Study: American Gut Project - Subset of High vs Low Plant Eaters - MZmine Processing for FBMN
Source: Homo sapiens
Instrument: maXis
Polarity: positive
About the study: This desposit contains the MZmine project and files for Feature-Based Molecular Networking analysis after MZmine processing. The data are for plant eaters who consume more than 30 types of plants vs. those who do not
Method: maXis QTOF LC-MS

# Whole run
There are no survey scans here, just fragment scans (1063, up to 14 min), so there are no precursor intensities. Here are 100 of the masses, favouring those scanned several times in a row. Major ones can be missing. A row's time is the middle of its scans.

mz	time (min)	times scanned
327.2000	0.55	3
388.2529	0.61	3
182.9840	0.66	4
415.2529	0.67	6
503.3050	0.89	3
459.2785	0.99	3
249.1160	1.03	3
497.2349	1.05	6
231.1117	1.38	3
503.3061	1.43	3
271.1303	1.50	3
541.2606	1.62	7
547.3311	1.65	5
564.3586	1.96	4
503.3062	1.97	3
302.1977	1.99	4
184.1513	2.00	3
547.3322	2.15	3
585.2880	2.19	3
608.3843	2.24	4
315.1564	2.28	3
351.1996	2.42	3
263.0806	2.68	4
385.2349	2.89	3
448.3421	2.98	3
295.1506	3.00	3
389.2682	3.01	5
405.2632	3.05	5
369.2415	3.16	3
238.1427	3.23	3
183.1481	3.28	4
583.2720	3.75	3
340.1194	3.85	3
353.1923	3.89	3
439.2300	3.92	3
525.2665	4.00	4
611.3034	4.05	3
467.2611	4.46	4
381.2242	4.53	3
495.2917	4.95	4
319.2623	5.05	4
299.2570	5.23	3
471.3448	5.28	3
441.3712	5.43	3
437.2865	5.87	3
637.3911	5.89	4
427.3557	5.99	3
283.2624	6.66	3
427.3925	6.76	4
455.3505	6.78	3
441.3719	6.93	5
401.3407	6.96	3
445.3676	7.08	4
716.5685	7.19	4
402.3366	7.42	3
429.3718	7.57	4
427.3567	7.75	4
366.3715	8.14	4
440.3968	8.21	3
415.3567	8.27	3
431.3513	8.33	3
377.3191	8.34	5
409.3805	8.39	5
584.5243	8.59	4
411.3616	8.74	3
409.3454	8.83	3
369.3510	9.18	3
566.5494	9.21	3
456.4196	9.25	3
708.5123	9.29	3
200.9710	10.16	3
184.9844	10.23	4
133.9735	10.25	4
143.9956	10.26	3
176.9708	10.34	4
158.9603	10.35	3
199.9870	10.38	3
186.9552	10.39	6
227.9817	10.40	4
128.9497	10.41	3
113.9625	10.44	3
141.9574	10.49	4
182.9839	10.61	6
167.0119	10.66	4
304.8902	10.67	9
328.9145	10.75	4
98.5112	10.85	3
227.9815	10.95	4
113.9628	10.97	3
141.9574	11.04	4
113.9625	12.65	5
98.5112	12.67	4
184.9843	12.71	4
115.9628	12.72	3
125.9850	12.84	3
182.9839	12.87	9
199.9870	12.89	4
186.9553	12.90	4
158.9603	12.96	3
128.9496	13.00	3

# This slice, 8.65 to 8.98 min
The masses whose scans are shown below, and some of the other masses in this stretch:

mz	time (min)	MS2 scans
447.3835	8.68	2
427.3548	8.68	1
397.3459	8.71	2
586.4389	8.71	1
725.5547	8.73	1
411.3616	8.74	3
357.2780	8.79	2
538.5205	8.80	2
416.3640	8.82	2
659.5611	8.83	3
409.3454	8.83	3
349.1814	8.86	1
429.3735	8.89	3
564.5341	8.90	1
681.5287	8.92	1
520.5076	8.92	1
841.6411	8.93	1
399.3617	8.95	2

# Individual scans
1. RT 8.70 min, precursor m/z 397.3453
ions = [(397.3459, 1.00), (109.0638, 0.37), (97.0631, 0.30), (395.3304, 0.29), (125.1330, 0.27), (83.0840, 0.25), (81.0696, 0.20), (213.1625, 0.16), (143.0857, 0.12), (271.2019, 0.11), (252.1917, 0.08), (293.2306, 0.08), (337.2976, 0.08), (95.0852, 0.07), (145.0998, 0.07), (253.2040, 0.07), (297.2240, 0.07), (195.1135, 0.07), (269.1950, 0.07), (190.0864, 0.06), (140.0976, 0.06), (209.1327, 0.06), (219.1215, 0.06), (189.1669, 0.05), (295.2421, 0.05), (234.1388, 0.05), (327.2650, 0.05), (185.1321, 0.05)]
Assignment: Tentative composition C28H45O+. Estimated probability 0.79.
Assigned peaks:
397.3459 = C28H45O+ (precursor)
327.2650 = C23H35O+ loss of C5H10
295.2421 = C22H31+
271.2019 = C19H27O+
213.1625 = C16H21+
185.1321 = C14H17+
145.0998 = C11H13+
143.0857 = C11H11+
109.0638 = C7H9O+
97.0631 = C6H9O+
95.0852 = C7H11+
83.0840 = C6H11+
81.0696 = C6H9+
Structure candidates for C28H44O [M+H]+, most likely first:
C=CC(C)CCCC(C)C1CCC2C3CCC4=CC(=O)CCC4(C)C3CCC12C 5%
CCC(C)CCCC(C)C1CCC2C3C=CC4=CC(=O)CCC4(C)C3CCC12C 5%
C=C(C)C(C)CCC(C)C1CCC2C3CCC4=CC(=O)CCC4(C)C3CCC12C 5%
CC(C)C(C)C=CC(C)C1CCC2C3CCC4=CC(=O)CCC4(C)C3CCC12C 4%
CC(C)=C(C)CCC(C)C1CCC2C3CCC4=CC(=O)CCC4(C)C3CCC12C 3%
none of these 78%

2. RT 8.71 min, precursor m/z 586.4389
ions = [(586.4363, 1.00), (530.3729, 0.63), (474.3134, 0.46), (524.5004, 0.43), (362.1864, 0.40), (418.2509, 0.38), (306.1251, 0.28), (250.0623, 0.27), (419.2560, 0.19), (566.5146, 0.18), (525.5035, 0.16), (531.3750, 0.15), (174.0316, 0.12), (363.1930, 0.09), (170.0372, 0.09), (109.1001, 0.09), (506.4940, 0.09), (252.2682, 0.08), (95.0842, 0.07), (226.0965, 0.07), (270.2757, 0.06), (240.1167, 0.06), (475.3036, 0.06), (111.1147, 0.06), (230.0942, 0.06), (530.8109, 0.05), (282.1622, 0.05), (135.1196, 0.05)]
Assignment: C36H61NO3P+; most likely C36H60NO3P as [M+H]+. No structure assigned. Estimated probability 0.71.
Assigned peaks:
586.4363 = C36H61NO3P+ (precursor)
530.3729 = C32H53NO3P+ loss of C4H8
474.3134 = C28H45NO3P+
418.2509 = C24H37NO3P+
362.1864 = C20H29NO3P+
252.2682 = C17H34N+
111.1147 = C8H15+
109.1001 = C8H13+
95.0842 = C7H11+

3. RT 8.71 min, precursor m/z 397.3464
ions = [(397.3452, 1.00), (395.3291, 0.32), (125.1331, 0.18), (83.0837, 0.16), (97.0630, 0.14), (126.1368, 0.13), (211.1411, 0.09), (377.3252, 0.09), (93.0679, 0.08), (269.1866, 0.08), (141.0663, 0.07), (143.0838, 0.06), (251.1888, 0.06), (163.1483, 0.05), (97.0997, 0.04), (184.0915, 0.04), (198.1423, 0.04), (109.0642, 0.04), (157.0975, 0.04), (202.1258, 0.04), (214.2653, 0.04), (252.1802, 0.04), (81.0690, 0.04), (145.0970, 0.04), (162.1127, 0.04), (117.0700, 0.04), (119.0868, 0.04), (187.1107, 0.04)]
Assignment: Tentative composition C28H45O+.

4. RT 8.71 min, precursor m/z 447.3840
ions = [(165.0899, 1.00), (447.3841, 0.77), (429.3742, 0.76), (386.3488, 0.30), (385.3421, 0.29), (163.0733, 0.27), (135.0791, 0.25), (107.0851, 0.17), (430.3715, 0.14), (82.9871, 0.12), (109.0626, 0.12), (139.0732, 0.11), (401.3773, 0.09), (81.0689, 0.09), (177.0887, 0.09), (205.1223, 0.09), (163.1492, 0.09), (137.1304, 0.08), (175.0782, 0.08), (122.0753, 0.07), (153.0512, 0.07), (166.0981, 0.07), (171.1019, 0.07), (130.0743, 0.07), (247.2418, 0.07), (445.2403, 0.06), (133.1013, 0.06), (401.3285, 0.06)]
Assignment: Tentative composition C29H51O3+. Estimated probability 0.66.
Assigned peaks:
447.3841 = C29H51O3+ (precursor)
401.3773 = C28H49O+ loss of CH2O2
385.3421 = C27H45O+ loss of C2H6O2
247.2418 = C18H31+
205.1223 = C13H17O2+
177.0887 = C11H13O2+
165.0899 = C10H13O2+
163.0733 = C10H11O2+
139.0732 = C8H11O2+
137.1304 = C10H17+
135.0791 = C9H11O+
133.1013 = C10H13+
109.0626 = C7H9O+
107.0851 = C8H11+
81.0689 = C6H9+

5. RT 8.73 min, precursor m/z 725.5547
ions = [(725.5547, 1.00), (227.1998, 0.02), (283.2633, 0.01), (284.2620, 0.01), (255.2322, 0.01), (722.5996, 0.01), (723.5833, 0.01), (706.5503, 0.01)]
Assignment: [M+Na]+ of C40H78O9; a weak lead is CCCCCCCCCCCCCCCC(=O)OCCOCCOCCOCCOCCOCCOC(=O)CCCCCCCCCCC or something close to it.

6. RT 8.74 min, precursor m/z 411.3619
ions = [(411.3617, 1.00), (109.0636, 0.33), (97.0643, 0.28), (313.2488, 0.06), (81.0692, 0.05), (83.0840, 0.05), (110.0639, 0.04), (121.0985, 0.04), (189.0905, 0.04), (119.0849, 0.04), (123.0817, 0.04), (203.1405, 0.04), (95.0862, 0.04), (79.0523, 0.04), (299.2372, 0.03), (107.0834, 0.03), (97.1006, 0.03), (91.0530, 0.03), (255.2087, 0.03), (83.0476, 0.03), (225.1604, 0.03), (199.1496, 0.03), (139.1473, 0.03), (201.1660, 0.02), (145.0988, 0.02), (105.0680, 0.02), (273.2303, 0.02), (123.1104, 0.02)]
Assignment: C29H47O+; most likely C29H46O as [M+H]+. No structure assigned. Estimated probability 0.94.
Assigned peaks:
411.3617 = C29H47O+ (precursor)
313.2488 = C22H33O+ loss of C7H14
299.2372 = C21H31O+
255.2087 = C19H27+
225.1604 = C17H21+
203.1405 = C14H19O+
145.0988 = C11H13+
139.1473 = C10H19+
119.0849 = C9H11+
109.0636 = C7H9O+
107.0834 = C8H11+
105.0680 = C8H9+
97.1006 = C7H13+
97.0643 = C6H9O+
95.0862 = C7H11+
91.0530 = C7H7+
83.0840 = C6H11+
83.0476 = C5H7O+
81.0692 = C6H9+
79.0523 = C6H7+
Structure candidates for C29H46O [M+H]+, most likely first:
Stigmasta-4,22-dien-3-one, CCC(C=CC(C)C1CCC2C3CCC4=CC(=O)CCC4(C)C3CCC12C)C(C)C 21%
C=C(CCC(C)C1CCC2C3CCC4=CC(=O)CCC4(C)C3CCC12C)C(C)CC 3%
none of these 76%

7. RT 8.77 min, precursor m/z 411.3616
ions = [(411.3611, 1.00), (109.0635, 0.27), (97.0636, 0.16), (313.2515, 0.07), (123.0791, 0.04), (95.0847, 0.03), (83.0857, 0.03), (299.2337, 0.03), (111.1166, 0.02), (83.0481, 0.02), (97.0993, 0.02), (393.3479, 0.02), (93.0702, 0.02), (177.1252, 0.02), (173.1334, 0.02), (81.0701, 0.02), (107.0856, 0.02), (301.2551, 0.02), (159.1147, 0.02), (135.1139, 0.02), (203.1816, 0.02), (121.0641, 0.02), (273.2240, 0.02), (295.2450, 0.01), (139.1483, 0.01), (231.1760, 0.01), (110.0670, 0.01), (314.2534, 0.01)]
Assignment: C29H47O+; most likely C29H46O as [M+H]+. No structure assigned. Estimated probability 0.95. Likely class: Steroids and steroid derivatives.
Assigned peaks:
411.3611 = C29H47O+ (precursor)
393.3479 = C29H45+ loss of H2O
313.2515 = C22H33O+ loss of C7H14
299.2337 = C21H31O+
177.1252 = C12H17O+
159.1147 = C12H15+
139.1483 = C10H19+
123.0791 = C8H11O+
121.0641 = C8H9O+
111.1166 = C8H15+
109.0635 = C7H9O+
107.0856 = C8H11+
97.0993 = C7H13+
97.0636 = C6H9O+
95.0847 = C7H11+
93.0702 = C7H9+
83.0857 = C6H11+
83.0481 = C5H7O+
81.0701 = C6H9+
Structure candidates for C29H46O [M+H]+, most likely first:
Stigmasta-4,22-dien-3-one, CCC(C=CC(C)C1CCC2C3CCC4=CC(=O)CCC4(C)C3CCC12C)C(C)C 21%
C=C(CCC(C)C1CCC2C3CCC4=CC(=O)CCC4(C)C3CCC12C)C(C)CC 3%
none of these 76%

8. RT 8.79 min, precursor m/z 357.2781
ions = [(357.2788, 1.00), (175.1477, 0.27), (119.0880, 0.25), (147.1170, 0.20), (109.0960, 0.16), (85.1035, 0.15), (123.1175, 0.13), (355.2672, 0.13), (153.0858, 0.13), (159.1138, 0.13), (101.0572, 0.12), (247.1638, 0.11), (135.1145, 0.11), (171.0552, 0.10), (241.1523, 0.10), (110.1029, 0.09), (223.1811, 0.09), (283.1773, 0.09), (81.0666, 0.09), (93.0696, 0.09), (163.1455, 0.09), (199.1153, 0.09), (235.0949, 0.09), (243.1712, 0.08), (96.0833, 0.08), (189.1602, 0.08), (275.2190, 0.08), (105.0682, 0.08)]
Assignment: Tentative composition C24H37O2+.

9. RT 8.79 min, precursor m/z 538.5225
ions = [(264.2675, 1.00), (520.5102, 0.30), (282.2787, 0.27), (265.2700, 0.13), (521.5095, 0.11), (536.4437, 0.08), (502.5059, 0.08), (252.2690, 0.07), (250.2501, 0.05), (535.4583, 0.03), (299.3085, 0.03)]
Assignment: Tentatively the lipid Cer 34:1;O2 (C34H67NO3, [M+H]+). This scan alone may not settle the call. Estimated probability 0.56.
Assigned peaks:
282.2787 = C18H36NO+
264.2675 = C18H34N+
250.2501 = C17H32N+

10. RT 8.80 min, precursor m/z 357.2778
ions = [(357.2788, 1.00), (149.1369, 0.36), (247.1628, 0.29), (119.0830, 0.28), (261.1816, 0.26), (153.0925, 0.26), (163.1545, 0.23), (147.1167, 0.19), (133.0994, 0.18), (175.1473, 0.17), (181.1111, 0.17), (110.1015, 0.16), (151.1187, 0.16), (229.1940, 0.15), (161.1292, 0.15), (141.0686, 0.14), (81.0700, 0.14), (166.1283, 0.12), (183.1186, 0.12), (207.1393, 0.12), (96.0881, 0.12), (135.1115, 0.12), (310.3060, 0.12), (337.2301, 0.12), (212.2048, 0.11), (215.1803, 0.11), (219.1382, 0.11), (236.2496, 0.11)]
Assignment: Tentative composition C24H37O2+.

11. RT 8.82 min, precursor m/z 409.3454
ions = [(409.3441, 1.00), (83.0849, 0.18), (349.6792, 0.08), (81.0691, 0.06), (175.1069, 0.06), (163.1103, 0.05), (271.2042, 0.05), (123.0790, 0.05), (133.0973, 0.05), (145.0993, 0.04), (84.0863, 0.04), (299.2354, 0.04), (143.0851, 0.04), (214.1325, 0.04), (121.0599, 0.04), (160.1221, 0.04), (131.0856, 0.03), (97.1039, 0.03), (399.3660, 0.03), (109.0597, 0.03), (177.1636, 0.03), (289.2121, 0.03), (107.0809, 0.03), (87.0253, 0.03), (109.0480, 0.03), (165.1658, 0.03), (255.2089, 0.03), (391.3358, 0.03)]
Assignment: Tentative composition C29H45O+.

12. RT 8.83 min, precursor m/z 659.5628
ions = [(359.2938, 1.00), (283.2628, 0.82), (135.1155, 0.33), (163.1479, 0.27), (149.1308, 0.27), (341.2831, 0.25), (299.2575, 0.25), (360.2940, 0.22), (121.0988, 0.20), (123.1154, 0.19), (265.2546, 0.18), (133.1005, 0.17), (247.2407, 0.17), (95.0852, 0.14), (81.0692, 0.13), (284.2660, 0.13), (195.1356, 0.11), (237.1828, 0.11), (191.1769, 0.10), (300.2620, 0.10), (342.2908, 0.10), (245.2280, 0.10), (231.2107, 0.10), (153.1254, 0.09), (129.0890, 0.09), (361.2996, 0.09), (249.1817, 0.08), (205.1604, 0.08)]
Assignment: C42H75O5+; most likely C42H74O5 as [M+H]+. No structure assigned. Estimated probability 0.86. Likely class: Steroids and steroid derivatives.
Assigned peaks:
359.2938 = C24H39O2+
341.2831 = C24H37O+
299.2575 = C18H35O3+
283.2628 = C18H35O2+
249.1817 = C16H25O2+
247.2407 = C18H31+
237.1828 = C15H25O2+
231.2107 = C17H27+
195.1356 = C12H19O2+
191.1769 = C14H23+
163.1479 = C12H19+
153.1254 = C10H17O+
149.1308 = C11H17+
135.1155 = C10H15+
133.1005 = C10H13+
129.0890 = C7H13O2+
123.1154 = C9H15+
95.0852 = C7H11+
81.0692 = C6H9+

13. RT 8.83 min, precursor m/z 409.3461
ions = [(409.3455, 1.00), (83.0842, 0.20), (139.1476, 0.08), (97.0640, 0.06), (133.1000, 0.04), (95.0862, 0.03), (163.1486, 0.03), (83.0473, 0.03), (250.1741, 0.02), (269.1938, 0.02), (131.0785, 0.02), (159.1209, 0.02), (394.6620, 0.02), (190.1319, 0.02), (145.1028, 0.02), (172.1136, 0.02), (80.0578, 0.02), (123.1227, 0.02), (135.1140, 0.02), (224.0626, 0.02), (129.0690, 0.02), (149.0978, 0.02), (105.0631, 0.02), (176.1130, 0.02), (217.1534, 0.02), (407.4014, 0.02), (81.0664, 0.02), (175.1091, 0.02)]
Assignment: Tentative composition C29H45O+. This scan alone may not settle the call. Estimated probability 0.75.
Assigned peaks:
409.3455 = C29H45O+ (precursor)
175.1091 = C12H15O+
139.1476 = C10H19+
133.1000 = C10H13+
129.0690 = C10H9+
97.0640 = C6H9O+
95.0862 = C7H11+
83.0842 = C6H11+
83.0473 = C5H7O+

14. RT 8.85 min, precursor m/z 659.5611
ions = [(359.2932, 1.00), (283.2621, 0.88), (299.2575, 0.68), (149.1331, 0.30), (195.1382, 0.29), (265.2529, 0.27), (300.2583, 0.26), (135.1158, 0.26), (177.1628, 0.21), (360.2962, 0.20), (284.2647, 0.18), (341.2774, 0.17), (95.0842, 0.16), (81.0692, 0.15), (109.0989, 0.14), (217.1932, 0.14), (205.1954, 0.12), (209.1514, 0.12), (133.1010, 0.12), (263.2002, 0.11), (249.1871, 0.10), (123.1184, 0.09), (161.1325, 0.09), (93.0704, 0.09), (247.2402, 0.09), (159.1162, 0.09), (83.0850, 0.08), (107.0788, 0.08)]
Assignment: C42H75O5+; most likely C42H74O5 as [M+H]+. No structure assigned. Estimated probability 0.85.
Assigned peaks:
359.2932 = C24H39O2+
299.2575 = C18H35O3+
283.2621 = C18H35O2+
263.2002 = C17H27O2+
247.2402 = C18H31+
217.1932 = C16H25+
209.1514 = C13H21O2+
177.1628 = C13H21+
161.1325 = C12H17+
159.1162 = C12H15+
135.1158 = C10H15+
133.1010 = C10H13+
95.0842 = C7H11+
93.0704 = C7H9+
83.0850 = C6H11+
81.0692 = C6H9+

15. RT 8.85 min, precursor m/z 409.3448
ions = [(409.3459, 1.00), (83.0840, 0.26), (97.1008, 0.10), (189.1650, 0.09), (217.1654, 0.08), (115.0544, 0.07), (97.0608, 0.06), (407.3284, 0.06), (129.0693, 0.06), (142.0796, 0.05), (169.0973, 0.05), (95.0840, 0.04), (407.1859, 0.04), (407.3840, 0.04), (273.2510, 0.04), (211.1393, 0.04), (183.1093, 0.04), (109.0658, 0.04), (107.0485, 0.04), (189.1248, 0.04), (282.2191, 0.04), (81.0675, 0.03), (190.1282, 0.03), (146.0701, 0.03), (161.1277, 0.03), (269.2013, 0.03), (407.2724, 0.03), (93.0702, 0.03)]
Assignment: Tentative composition C29H45O+. This scan alone may not settle the call.

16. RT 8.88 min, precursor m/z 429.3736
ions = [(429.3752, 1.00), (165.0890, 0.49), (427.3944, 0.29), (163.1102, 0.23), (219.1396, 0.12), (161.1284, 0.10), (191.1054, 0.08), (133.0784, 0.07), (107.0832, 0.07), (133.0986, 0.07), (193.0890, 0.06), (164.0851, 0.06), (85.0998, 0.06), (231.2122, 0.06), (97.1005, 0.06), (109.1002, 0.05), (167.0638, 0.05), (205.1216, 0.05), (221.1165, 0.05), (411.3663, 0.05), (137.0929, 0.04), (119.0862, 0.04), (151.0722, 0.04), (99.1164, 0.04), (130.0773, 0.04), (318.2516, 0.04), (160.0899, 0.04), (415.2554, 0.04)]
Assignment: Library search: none. Formula: undetermined. Low-mass fragments fit 109.1002 C8H13+, 99.1164 C7H15+, 97.1005 C7H13+, 85.0998 C6H13+.

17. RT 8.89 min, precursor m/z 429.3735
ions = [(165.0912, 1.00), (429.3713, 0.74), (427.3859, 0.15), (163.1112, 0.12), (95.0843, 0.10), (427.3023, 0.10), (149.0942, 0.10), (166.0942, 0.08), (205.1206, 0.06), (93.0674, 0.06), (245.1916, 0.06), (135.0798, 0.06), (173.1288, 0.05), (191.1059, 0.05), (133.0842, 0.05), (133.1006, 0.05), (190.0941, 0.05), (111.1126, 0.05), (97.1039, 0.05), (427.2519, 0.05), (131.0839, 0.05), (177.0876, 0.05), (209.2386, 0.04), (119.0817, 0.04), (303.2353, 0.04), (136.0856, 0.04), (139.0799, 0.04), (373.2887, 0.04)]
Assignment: Tentative composition C29H49O2+. Estimated probability 0.80.
Assigned peaks:
429.3713 = C29H49O2+ (precursor)
205.1206 = C13H17O2+
191.1059 = C12H15O2+
165.0912 = C10H13O2+
163.1112 = C11H15O+
149.0942 = C10H13O+
135.0798 = C9H11O+
133.1006 = C10H13+
131.0839 = C10H11+
95.0843 = C7H11+

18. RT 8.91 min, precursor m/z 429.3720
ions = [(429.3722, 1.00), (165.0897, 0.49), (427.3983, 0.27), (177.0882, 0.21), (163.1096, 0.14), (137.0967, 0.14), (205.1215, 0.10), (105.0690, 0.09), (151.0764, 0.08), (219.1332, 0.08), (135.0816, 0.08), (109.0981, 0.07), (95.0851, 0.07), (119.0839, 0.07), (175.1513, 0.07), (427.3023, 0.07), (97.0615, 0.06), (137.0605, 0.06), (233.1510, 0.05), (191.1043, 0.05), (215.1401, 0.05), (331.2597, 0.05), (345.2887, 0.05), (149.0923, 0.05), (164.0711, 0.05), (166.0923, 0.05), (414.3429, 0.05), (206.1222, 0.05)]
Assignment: Composition C29H49O2+; not identified further. Estimated probability 0.95.
Assigned peaks:
429.3722 = C29H49O2+ (precursor)
331.2597 = C22H35O2+ loss of C7H14
233.1510 = C15H21O2+
215.1401 = C15H19O+
205.1215 = C13H17O2+
191.1043 = C12H15O2+
177.0882 = C11H13O2+
165.0897 = C10H13O2+
163.1096 = C11H15O+
119.0839 = C9H11+
105.0690 = C8H9+
95.0851 = C7H11+

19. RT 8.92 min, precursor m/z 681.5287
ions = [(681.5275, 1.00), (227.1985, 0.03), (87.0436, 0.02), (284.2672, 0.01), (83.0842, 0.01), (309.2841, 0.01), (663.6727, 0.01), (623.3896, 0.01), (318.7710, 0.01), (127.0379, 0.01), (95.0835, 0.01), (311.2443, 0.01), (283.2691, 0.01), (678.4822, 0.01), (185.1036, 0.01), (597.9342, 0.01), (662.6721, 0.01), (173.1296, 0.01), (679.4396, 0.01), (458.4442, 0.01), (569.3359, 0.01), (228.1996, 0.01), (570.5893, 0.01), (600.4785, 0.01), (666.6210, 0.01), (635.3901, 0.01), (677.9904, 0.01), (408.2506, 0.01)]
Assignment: Tentative composition C38H74NaO8+. Another ion of the same compound would help confirm this.

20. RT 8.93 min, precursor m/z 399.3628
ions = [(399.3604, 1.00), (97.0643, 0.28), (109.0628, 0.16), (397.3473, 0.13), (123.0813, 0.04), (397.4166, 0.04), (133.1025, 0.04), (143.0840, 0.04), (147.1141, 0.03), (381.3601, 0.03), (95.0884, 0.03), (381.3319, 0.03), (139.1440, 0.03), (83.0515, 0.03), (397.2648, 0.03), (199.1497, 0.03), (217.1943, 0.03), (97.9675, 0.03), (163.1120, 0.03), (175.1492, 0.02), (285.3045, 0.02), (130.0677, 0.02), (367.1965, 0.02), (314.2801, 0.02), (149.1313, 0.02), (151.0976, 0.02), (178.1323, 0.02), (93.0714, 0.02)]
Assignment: Tentative composition C28H47O+.

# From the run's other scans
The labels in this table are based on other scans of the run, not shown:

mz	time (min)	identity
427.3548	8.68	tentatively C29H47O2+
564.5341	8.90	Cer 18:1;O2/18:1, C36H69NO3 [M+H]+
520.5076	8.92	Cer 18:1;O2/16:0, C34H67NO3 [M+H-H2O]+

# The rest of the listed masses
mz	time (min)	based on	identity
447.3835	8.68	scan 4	tentatively C29H51O3+
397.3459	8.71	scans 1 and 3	tentatively C28H45O+
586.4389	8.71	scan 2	probably C36H60NO3P [M+H]+
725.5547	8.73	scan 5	tentatively CCCCCCCCCCCCCCCC(=O)OCCOCCOCCOCCOCCOCCOC(=O)CCCCCCCCCCC or an isomer, C40H78O9 [M+Na]+, usually a lab contaminant
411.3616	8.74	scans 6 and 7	probably C29H46O [M+H]+
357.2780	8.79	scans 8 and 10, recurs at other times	tentatively C24H37O2+ (perhaps background, or a peak's tail)
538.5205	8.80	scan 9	tentatively Cer 34:1;O2, C34H67NO3 [M+H]+
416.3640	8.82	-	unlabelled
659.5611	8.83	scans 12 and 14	probably C42H74O5 [M+H]+
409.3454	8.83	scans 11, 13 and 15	tentatively C29H45O+
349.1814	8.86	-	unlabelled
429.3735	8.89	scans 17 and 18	tentatively C29H49O2+
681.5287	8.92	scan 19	tentatively C38H74NaO8+
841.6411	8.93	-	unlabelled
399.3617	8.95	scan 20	tentatively C28H47O+